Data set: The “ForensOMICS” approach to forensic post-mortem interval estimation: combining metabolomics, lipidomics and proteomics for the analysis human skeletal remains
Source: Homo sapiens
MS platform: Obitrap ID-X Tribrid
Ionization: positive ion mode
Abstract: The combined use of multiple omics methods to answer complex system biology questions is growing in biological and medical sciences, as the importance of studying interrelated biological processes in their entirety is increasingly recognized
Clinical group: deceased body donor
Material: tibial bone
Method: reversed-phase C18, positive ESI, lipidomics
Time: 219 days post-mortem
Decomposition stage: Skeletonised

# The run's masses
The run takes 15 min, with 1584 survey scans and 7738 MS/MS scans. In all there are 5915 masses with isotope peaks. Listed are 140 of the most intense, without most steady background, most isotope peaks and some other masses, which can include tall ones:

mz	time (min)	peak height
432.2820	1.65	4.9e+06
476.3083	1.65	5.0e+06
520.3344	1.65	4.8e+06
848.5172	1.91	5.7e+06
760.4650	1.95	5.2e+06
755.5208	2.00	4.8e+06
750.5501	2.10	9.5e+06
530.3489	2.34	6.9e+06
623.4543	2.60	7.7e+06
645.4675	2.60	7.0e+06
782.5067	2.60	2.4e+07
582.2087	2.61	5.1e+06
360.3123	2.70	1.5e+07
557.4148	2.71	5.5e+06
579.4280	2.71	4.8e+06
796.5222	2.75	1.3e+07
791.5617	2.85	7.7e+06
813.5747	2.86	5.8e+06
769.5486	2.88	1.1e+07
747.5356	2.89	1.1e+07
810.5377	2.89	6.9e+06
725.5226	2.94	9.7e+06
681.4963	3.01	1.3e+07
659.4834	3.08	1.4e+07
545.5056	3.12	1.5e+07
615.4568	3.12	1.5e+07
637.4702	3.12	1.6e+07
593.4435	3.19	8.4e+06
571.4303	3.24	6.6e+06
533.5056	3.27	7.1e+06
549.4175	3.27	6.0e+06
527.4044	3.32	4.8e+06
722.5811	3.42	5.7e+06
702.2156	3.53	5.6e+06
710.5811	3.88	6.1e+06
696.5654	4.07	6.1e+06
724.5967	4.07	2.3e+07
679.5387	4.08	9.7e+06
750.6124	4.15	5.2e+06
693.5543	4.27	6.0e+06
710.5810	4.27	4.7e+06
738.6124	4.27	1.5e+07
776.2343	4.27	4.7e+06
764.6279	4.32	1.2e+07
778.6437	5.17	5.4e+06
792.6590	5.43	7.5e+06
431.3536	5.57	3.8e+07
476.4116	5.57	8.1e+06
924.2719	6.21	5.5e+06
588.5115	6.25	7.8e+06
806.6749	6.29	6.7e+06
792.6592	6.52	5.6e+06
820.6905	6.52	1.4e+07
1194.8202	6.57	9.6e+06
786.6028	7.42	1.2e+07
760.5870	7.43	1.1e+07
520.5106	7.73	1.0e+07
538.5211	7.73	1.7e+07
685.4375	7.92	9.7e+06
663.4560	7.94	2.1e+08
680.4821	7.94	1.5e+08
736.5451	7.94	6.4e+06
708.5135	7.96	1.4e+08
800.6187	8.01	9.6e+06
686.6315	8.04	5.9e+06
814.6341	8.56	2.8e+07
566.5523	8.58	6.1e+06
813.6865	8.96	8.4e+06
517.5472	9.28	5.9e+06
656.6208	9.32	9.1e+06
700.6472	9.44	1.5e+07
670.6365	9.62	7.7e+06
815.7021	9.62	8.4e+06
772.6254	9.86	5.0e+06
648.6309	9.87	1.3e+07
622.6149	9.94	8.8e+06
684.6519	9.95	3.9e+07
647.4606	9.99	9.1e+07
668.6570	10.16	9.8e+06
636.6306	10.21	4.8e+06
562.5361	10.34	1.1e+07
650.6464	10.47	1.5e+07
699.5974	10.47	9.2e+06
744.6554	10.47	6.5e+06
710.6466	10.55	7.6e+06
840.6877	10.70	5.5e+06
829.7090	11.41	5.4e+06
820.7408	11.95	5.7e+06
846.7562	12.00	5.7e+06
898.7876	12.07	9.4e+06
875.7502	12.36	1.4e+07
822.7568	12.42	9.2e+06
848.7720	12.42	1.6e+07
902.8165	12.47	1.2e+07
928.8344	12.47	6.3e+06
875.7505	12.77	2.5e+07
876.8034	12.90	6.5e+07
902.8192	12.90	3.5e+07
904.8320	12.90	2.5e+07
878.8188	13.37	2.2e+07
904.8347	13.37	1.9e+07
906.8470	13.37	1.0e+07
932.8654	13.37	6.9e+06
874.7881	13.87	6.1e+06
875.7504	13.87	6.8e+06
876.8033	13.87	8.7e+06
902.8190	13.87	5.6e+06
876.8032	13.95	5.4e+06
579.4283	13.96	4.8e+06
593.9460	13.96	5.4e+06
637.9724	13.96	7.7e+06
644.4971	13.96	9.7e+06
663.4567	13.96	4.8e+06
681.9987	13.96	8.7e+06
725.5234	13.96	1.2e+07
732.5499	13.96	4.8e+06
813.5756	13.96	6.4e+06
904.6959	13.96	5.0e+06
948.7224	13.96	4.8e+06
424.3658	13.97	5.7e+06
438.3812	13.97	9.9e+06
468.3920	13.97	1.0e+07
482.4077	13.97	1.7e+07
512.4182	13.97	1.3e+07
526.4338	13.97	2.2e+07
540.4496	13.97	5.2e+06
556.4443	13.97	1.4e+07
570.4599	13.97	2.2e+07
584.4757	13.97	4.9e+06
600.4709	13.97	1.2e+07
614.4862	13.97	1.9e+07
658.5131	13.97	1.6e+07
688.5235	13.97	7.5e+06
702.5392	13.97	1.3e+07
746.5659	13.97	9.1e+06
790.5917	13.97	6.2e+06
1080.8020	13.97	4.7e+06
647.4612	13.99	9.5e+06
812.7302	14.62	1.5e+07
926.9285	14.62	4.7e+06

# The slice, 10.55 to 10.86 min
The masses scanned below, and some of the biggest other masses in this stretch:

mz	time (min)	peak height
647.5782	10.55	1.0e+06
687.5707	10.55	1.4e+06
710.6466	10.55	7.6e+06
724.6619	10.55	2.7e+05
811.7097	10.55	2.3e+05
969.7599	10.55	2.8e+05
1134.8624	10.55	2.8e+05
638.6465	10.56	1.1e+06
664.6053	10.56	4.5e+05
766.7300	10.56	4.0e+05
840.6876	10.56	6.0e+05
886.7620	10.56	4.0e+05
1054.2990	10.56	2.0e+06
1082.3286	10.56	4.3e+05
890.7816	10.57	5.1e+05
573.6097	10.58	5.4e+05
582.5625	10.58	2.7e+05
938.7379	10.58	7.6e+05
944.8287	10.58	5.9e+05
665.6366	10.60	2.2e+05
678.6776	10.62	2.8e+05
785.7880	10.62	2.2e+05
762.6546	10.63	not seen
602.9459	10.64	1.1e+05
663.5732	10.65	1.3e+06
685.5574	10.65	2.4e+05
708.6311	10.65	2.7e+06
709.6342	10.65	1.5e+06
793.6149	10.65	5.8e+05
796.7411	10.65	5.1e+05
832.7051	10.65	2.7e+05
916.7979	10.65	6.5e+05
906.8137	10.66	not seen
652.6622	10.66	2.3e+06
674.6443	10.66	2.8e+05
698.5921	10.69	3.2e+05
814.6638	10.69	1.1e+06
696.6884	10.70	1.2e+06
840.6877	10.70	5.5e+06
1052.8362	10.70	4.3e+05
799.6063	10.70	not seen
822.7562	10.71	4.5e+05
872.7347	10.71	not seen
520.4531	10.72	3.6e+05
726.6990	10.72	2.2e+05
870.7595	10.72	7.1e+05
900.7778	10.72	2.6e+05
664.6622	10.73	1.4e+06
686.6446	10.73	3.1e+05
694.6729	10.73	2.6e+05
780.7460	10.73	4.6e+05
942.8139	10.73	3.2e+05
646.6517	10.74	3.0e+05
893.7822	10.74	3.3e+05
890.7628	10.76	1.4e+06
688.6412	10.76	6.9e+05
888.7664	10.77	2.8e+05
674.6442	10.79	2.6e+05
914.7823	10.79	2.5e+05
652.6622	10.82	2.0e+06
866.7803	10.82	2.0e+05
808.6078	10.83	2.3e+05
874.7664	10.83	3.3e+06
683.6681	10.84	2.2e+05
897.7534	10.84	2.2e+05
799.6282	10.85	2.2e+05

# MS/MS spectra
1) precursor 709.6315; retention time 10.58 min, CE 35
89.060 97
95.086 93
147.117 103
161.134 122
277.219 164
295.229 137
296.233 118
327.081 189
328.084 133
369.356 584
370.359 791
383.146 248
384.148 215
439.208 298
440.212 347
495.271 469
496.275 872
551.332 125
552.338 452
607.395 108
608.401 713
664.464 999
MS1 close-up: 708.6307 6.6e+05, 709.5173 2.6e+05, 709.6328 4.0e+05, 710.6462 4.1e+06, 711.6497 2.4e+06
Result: Tentative composition C47H82NO3+. What was isolated is the M+1 isotope of that ion.

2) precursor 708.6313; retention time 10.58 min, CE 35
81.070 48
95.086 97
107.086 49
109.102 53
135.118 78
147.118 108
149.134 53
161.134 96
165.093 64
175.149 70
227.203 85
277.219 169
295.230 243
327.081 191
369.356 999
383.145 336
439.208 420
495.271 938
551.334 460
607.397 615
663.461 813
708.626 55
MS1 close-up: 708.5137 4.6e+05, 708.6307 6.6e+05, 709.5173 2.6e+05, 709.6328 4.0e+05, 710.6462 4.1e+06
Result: Tentative composition C47H82NO3+. Much of the strong signal is not assigned to this ion.

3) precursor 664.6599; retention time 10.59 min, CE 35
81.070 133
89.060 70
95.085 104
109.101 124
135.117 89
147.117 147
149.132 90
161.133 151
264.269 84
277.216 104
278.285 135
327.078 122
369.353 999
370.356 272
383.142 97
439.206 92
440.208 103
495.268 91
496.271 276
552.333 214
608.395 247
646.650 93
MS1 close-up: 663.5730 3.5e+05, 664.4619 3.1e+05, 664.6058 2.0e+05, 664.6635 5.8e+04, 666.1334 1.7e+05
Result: The ion is C43H86NO3+. This scan alone may not settle the call. Much of the strong signal is not assigned to this ion. The spectrum may be mixed.

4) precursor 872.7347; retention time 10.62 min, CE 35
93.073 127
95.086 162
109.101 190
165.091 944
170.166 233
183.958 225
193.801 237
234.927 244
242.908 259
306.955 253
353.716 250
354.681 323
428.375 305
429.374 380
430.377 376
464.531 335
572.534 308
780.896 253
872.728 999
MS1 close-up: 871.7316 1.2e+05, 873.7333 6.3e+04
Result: Small ions: 109.101 C8H13+, 95.086 C7H11+.

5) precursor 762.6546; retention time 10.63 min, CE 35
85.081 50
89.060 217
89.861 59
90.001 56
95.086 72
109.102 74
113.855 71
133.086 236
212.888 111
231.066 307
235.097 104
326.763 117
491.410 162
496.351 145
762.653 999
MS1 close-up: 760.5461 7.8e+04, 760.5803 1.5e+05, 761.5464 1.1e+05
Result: Small ions: 95.086 C7H11+, 89.060 C4H9O2+. Possible markers: 89.060 (polyethylene glycol unit).

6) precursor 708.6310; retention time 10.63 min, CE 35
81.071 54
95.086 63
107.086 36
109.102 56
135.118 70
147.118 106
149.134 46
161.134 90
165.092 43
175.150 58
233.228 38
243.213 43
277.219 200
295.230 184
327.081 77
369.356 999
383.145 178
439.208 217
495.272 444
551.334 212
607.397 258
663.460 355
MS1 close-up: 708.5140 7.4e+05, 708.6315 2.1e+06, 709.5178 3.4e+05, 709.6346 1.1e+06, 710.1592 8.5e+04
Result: Ion C47H82NO3+, likely [M+NH4]+ of C47H78O3; structure open. Much of the strong signal is not assigned to this ion.

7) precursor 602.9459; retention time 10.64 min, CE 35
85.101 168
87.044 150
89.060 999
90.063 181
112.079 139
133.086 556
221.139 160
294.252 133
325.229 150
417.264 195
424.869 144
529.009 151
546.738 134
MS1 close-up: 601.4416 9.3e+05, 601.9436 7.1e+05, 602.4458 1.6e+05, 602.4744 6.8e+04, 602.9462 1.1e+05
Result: Small ions: 89.060 C4H9O2+, 87.044 C4H7O2+, 85.101 C6H13+. Possible markers: 89.060 (polyethylene glycol unit). The spectrum may be mixed.

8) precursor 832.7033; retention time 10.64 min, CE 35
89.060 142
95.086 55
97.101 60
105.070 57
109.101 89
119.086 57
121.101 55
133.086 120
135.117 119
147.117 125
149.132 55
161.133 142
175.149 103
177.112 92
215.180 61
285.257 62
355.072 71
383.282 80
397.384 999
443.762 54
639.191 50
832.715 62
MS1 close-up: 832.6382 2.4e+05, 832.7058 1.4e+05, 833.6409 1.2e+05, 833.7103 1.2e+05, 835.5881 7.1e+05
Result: Ion C51H94NO7+, likely [M+NH4]+ of C51H90O7; structure open. Confidence 0.77. The spectrum may be mixed.
Annotated peaks: 95.086 = C7H11+; 97.101 = C7H13+; 105.070 = C8H9+; 109.101 = C8H13+; 119.086 = C9H11+; 121.101 = C9H13+; 135.117 = C10H15+; 147.117 = C11H15+; 149.132 = C11H17+; 161.133 = C12H17+; 175.149 = C13H19+; 215.180 = C16H23+; 285.257 = C21H33+; 397.384 = C29H49+
Ranked candidates for C51H90O7 [M+NH4]+: 14% CCCCCCCCCCCCCCCC(=O)OCC1OC(O)C(O)C(OC2CCC3(C)C(=CCC4C3CCC3(C)C(C(C)CCC(CC)C(C)C)CCC43)C2)C1O; 8% CCCCCCCCCCCCCCCC(=O)OC1C(OC2CCC3(C)C(=CCC4C3CCC3(C)C(C(C)CCC(CC)C(C)C)CCC43)C2)OC(CO)C(O)C1O; 7% Sitoindoside I, CCCCCCCCCCCCCCCC(=O)OCC1OC(OC2CCC3(C)C(=CCC4C3CCC3(C)C(C(C)CCC(CC)C(C)C)CCC43)C2)C(O)C(O)C1O; 71% none of these

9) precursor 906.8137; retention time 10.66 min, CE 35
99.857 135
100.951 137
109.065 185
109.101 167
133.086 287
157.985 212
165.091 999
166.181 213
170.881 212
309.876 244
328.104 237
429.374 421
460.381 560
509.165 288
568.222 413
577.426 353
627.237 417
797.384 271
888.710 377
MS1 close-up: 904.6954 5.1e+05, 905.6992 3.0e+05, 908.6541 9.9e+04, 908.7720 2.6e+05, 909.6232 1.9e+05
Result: Small ions: 109.101 C8H13+, 109.065 C7H9O+.

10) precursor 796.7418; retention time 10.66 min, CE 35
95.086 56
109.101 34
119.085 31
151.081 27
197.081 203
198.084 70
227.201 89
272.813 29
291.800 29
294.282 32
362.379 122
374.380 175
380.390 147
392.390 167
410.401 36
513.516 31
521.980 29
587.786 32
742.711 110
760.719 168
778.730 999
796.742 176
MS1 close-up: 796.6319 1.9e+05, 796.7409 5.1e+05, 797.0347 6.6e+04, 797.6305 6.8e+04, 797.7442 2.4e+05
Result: Tentatively the lipid Cer 49:1;O5 (C49H97NO6, [M+H]+). Confidence 0.56.
Annotated peaks: 95.086 = C7H11+; 197.081 = C10H13O4+; 227.201 = C14H27O2+; 362.379 = C25H48N+; 374.380 = C26H48N+; 380.390 = C25H50NO+; 392.390 = C26H50NO+; 760.719 = C49H94NO4+; 778.730 = C49H96NO5+; 796.742 = C49H98NO6+ (precursor)

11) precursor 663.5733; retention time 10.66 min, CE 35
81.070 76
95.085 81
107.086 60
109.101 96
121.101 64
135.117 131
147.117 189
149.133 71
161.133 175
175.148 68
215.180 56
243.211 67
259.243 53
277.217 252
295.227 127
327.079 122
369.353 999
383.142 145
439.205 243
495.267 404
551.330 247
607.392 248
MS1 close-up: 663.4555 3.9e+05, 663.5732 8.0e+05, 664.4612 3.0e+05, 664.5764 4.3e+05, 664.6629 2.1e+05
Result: Ion C45H75O3+, likely [M+H]+ of C45H74O3; structure open. Confidence 0.92. Likely class: Steroids and steroid derivatives.
Annotated peaks: 81.070 = C6H9+; 95.085 = C7H11+; 107.086 = C8H11+; 109.101 = C8H13+; 121.101 = C9H13+; 135.117 = C10H15+; 147.117 = C11H15+; 149.133 = C11H17+; 161.133 = C12H17+; 175.148 = C13H19+; 215.180 = C16H23+; 243.211 = C18H27+; 259.243 = C19H31+; 277.217 = C18H29O2+; 295.227 = C18H31O3+; 369.353 = C27H45+
Ranked candidates for C45H74O3 [M+H]+: 10% CCCCCCCc1ccc(CCCCCCC(=O)OC2CCC3(C)C(=CCC4C3CCC3(C)C(C(C)CCCC(C)C)CCC43)C2)o1; 5% CCCCCc1ccc(CCCCCCCCC(=O)OC2CCC3(C)C(=CCC4C3CCC3(C)C(C(C)CCCC(C)C)CCC43)C2)o1; 4% CCCCCc1oc(CCCCCCC(=O)OC2CCC3(C)C(=CCC4C3CCC3(C)C(C(C)CCCC(C)C)CCC43)C2)c(C)c1C; 81% none of these

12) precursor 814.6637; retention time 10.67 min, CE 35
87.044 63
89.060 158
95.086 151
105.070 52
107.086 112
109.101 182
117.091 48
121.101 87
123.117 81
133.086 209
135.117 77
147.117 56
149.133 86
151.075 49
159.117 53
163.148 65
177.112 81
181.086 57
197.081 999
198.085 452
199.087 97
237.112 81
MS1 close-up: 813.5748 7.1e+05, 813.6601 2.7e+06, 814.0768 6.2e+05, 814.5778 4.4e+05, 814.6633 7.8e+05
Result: Small ions: 163.148 C12H19+, 159.117 C12H15+, 149.133 C11H17+, 147.117 C11H15+, 135.117 C10H15+, 123.117 C9H15+, 121.101 C9H13+, 109.101 C8H13+, 107.086 C8H11+, 105.070 C8H9+, 95.086 C7H11+, 89.060 C4H9O2+, 87.044 C4H7O2+. Possible markers: 89.060 (polyethylene glycol unit). The spectrum may be mixed.

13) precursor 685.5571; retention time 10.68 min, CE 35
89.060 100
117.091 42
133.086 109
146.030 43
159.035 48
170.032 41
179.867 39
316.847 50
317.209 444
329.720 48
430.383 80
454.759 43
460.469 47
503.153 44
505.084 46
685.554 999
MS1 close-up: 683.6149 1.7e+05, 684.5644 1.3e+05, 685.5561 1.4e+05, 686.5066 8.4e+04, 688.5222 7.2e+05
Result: Comes out with scan 11, and the two masses fit one molecule, C45H74O3, as [M+H]+ there and [M+Na]+ here. That would make the ion C45H74NaO3+.
Annotated peaks: 117.091 = C6H13O2+; 317.209 = C18H30NaO3+; 685.554 = C45H74NaO3+ (precursor)

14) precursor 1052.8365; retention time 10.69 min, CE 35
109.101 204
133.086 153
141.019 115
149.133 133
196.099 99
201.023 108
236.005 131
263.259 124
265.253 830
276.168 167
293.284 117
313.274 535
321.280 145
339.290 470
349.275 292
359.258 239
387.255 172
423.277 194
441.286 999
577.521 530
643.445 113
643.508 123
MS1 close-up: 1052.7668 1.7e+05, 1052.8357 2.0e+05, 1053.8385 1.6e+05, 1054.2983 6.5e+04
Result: Small ions: 149.133 C11H17+, 141.019 C6H5O4+, 109.101 C8H13+.

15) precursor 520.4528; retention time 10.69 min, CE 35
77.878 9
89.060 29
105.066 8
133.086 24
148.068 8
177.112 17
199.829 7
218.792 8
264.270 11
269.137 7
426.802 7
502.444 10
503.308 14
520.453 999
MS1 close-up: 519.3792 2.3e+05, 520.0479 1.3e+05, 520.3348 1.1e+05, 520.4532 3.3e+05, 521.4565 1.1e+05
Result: Small ions: 105.066 C3H9N2O2+, 89.060 C4H9O2+. Possible markers: 89.060 (polyethylene glycol unit).

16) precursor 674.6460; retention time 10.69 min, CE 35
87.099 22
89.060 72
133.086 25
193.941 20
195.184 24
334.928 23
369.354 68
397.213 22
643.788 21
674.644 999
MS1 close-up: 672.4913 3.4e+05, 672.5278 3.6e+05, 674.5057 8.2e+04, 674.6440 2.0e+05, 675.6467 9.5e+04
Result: The ion is C42H85NNaO3+. This ion alone may not settle the call.

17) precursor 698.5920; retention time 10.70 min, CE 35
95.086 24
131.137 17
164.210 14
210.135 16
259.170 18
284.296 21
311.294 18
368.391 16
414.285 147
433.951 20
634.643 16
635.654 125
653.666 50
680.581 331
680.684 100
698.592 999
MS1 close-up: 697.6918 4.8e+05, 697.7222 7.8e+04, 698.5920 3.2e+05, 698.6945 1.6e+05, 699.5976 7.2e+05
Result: Neutral losses: H2O to 680.581. Small ions: 95.086 C7H11+.

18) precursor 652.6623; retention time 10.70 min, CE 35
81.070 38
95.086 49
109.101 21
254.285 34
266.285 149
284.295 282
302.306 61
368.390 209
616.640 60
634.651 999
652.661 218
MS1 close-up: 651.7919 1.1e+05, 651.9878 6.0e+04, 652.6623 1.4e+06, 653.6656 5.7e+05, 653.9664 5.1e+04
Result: Lipid Cer 42:0;O2 (C42H85NO3, [M+H]+), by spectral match. Belongs to ceramide.
Annotated peaks: 95.086 = C7H11+; 109.101 = C8H13+; 254.285 = C17H36N+; 266.285 = C18H36N+; 284.295 = C18H38NO+; 302.306 = C18H40NO2+; 368.390 = C24H50NO+; 616.640 = C42H82NO+; 634.651 = C42H84NO2+; 652.661 = C42H86NO3+ (precursor)

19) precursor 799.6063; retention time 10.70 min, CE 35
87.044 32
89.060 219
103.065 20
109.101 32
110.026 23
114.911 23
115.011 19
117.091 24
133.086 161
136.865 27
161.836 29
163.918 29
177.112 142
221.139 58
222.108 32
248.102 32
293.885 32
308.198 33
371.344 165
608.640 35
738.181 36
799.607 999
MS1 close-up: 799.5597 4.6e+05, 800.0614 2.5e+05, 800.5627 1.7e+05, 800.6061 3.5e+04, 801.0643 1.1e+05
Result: Small ions: 117.091 C6H13O2+, 109.101 C8H13+, 89.060 C4H9O2+, 87.044 C4H7O2+. Possible markers: 89.060 (polyethylene glycol unit).

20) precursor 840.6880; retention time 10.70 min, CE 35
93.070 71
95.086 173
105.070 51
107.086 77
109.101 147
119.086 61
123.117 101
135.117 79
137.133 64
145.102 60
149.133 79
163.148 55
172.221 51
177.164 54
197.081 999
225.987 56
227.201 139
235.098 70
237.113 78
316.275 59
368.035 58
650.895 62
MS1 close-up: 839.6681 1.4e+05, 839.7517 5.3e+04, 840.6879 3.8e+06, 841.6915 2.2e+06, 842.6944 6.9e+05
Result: Small ions: 163.148 C12H19+, 149.133 C11H17+, 145.102 C11H13+, 137.133 C10H17+, 135.117 C10H15+, 123.117 C9H15+, 119.086 C9H11+, 109.101 C8H13+, 107.086 C8H11+, 105.070 C8H9+, 95.086 C7H11+, 93.070 C7H9+.

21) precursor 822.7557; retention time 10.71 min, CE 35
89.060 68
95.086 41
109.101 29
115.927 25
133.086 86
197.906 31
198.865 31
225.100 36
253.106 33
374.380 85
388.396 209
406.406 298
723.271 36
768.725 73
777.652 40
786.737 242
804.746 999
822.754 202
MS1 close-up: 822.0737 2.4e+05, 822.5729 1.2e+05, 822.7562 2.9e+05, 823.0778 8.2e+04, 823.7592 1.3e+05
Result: Tentatively the lipid Cer 51:2;O5 (C51H99NO6, [M+H]+). Confidence 0.58.
Annotated peaks: 95.086 = C7H11+; 406.406 = C27H52NO+; 768.725 = C51H94NO3+; 786.737 = C51H96NO4+; 804.746 = C51H98NO5+; 822.754 = C51H100NO6+ (precursor)

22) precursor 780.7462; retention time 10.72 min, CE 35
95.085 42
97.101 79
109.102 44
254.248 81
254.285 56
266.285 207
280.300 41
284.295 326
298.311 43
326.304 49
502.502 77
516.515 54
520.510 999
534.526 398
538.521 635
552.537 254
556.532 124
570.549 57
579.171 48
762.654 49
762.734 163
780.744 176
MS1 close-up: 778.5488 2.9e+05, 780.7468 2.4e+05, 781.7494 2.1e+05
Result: [M+H]+ of C49H97NO5; a weak lead is CCCCCCCCCCCCCCCC(O)C(CO)NC(=O)CC(CCCCCCCCCCCCC)OC(=O)CCCCCCCCCCCCCC or something close to it. Confidence 0.63.
Annotated peaks: 95.085 = C7H11+; 97.101 = C7H13+; 109.102 = C8H13+; 254.248 = C16H32NO+; 254.285 = C17H36N+; 266.285 = C18H36N+; 280.300 = C19H38N+; 284.295 = C18H38NO+; 298.311 = C19H40NO+; 520.510 = C34H66NO2+; 534.526 = C35H68NO2+; 538.521 = C34H68NO3+; 552.537 = C35H70NO3+; 556.532 = C34H70NO4+; 762.734 = C49H96NO4+; 780.744 = C49H98NO5+ (precursor)

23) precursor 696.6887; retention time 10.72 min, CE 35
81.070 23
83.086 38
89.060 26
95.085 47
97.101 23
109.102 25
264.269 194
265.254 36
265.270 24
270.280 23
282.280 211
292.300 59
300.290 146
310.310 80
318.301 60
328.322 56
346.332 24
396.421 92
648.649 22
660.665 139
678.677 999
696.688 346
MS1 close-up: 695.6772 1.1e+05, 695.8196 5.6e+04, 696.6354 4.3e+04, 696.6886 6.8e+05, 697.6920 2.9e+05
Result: Tentatively the lipid Cer 44:0;O3 (C44H89NO4, [M+H]+). Confidence 0.65.
Annotated peaks: 95.085 = C7H11+; 264.269 = C18H34N+; 282.280 = C18H36NO+; 292.300 = C20H38N+; 300.290 = C18H38NO2+; 310.310 = C20H40NO+; 318.301 = C18H40NO3+; 328.322 = C20H42NO2+; 396.421 = C26H54NO+; 660.665 = C44H86NO2+; 678.677 = C44H88NO3+; 696.688 = C44H90NO4+ (precursor)

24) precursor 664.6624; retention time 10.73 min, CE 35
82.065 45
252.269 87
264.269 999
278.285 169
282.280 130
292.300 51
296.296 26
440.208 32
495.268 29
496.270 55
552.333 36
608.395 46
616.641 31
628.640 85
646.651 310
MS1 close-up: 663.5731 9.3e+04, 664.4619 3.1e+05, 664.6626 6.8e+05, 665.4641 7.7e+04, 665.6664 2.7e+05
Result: ceramide; Cer 18:1;O2/25:0; C43H85NO3; [M+H]+.
Annotated peaks: 82.065 = C5H8N+; 252.269 = C17H34N+; 264.269 = C18H34N+; 278.285 = C19H36N+; 282.280 = C18H36NO+; 292.300 = C20H38N+; 628.640 = C43H82NO+; 646.651 = C43H84NO2+

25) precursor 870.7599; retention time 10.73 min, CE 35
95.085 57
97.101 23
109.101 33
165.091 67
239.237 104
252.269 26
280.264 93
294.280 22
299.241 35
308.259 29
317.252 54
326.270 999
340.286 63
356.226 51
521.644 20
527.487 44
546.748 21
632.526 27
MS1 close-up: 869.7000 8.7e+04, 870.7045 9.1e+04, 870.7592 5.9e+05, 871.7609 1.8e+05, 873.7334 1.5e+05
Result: Small ions: 165.091 C10H13O2+, 95.085 C7H11+.

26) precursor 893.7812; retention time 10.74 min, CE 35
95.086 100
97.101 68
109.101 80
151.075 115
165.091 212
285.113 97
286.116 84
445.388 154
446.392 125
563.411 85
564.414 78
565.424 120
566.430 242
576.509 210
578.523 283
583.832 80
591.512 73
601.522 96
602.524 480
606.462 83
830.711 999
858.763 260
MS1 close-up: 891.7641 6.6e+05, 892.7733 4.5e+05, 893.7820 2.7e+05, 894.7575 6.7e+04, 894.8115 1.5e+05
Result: Small ions: 109.101 C8H13+, 97.101 C7H13+, 95.086 C7H11+.

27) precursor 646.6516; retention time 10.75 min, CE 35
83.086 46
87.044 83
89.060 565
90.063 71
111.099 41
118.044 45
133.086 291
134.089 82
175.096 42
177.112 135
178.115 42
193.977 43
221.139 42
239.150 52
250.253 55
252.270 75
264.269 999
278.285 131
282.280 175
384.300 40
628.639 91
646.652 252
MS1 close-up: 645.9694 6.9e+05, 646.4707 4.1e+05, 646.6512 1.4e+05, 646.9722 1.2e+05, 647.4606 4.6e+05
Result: Comes out with scan 24, and the two masses fit one molecule, C43H85NO3, as [M+H]+ there and [M+H-H2O]+ here. The ion is then C43H84NO2+.
Annotated peaks: 83.086 = C6H11+; 87.044 = C4H7O2+; 250.253 = C17H32N+; 252.270 = C17H34N+; 264.269 = C18H34N+; 278.285 = C19H36N+; 282.280 = C18H36NO+; 628.639 = C43H82NO+; 646.652 = C43H84NO2+ (precursor)

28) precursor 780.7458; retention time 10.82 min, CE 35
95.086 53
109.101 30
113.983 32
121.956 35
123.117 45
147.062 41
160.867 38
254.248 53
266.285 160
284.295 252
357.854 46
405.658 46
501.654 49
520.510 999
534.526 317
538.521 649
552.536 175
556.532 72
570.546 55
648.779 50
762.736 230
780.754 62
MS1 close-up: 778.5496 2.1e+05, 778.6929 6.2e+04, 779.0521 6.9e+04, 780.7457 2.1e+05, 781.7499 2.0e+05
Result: [M+H]+ of C49H97NO5; a weak lead is CCCCCCCCCCCCCCCC(O)C(CO)NC(=O)CC(CCCCCCCCCCCCC)OC(=O)CCCCCCCCCCCCCC or something close to it. Confidence 0.63.
Annotated peaks: 95.086 = C7H11+; 123.117 = C9H15+; 254.248 = C16H32NO+; 266.285 = C18H36N+; 284.295 = C18H38NO+; 520.510 = C34H66NO2+; 534.526 = C35H68NO2+; 538.521 = C34H68NO3+; 552.536 = C35H70NO3+; 556.532 = C34H70NO4+; 570.546 = C35H72NO4+; 762.736 = C49H96NO4+; 780.754 = C49H98NO5+ (precursor)

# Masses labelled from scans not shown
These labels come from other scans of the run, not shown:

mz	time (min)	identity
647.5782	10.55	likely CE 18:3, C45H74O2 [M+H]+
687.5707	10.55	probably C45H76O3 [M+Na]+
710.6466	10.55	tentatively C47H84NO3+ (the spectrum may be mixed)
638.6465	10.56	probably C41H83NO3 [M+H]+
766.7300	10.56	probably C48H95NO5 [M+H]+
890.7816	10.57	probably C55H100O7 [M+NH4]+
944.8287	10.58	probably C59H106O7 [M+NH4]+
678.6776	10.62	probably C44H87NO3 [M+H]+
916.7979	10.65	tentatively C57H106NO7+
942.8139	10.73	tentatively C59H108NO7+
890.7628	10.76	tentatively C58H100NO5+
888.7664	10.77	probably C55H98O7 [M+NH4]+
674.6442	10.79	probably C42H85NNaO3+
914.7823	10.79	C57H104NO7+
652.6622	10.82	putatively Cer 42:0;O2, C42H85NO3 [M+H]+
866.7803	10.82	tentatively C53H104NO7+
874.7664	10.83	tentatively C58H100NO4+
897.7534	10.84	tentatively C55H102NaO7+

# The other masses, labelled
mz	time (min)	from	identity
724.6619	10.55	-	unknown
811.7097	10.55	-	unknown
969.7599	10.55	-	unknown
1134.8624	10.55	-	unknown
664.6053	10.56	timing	probably [M+NH4]+ of the molecule that gives 647.5782 (likely CE 18:3)
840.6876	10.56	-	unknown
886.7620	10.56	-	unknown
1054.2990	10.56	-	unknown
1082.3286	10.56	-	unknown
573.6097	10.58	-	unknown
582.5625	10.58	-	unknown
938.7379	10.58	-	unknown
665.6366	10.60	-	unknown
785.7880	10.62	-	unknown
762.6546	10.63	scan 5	unknown
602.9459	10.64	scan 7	unknown
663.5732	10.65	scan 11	probably C45H74O3 [M+H]+
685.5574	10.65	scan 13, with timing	probably [M+Na]+ of the molecule that gives 663.5732 (C45H74O3)
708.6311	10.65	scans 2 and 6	probably C47H78O3 [M+NH4]+ (the spectrum may be mixed)
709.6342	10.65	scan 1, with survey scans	probably an isotope peak of 708.6311
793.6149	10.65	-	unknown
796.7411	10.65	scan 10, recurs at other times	tentatively Cer 49:1;O5, C49H97NO6 [M+H]+ (perhaps background, or a peak's tail)
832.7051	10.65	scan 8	probably C51H90O7 [M+NH4]+ (the spectrum may be mixed)
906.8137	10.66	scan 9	unknown
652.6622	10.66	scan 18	putatively Cer 42:0;O2, C42H85NO3 [M+H]+
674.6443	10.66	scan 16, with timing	probably [M+Na]+ of the molecule that gives 652.6622 (putatively Cer 42:0;O2)
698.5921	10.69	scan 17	unknown
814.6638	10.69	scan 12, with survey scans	probably an isotope peak of 812.6572
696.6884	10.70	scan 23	tentatively Cer 44:0;O3, C44H89NO4 [M+H]+
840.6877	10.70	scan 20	unknown
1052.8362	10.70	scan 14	unknown
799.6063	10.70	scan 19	unknown
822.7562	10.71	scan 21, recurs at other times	tentatively Cer 51:2;O5, C51H99NO6 [M+H]+ (perhaps background, or a peak's tail)
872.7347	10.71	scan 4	unknown
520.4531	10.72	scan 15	unknown
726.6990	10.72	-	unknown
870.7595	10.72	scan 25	unknown
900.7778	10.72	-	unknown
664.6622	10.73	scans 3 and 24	Cer 18:1;O2/25:0, C43H85NO3 [M+H]+
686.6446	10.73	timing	probably [M+Na]+ of the molecule that gives 664.6622 (Cer 18:1;O2/25:0)
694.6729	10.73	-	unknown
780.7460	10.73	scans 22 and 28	tentatively CCCCCCCCCCCCCCCC(O)C(CO)NC(=O)CC(CCCCCCCCCCCCC)OC(=O)CCCCCCCCCCCCCC or an isomer, C49H97NO5 [M+H]+
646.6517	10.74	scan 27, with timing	probably [M+H-H2O]+ of the molecule that gives 664.6622 (Cer 18:1;O2/25:0)
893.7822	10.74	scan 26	unknown
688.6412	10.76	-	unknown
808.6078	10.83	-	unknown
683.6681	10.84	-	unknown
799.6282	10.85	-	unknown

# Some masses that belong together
- At 10.55 min, 2 masses probably come from one molecule, likely CE 18:3 (C45H74O2): 647.5782 [M+H]+ and 664.6053 [M+NH4]+.
- At 10.65 min, 2 masses probably come from one molecule, C45H74O3: 663.5732 [M+H]+ and 685.5574 [M+Na]+.
- At 10.66 min, 2 masses probably come from one molecule, putatively Cer 42:0;O2 (C42H85NO3): 652.6622 [M+H]+ and 674.6443 [M+Na]+.
- At 10.73 min, 3 masses probably come from one molecule, Cer 18:1;O2/25:0 (C43H85NO3): 664.6622 [M+H]+, 686.6446 [M+Na]+ and 646.6517 [M+H-H2O]+.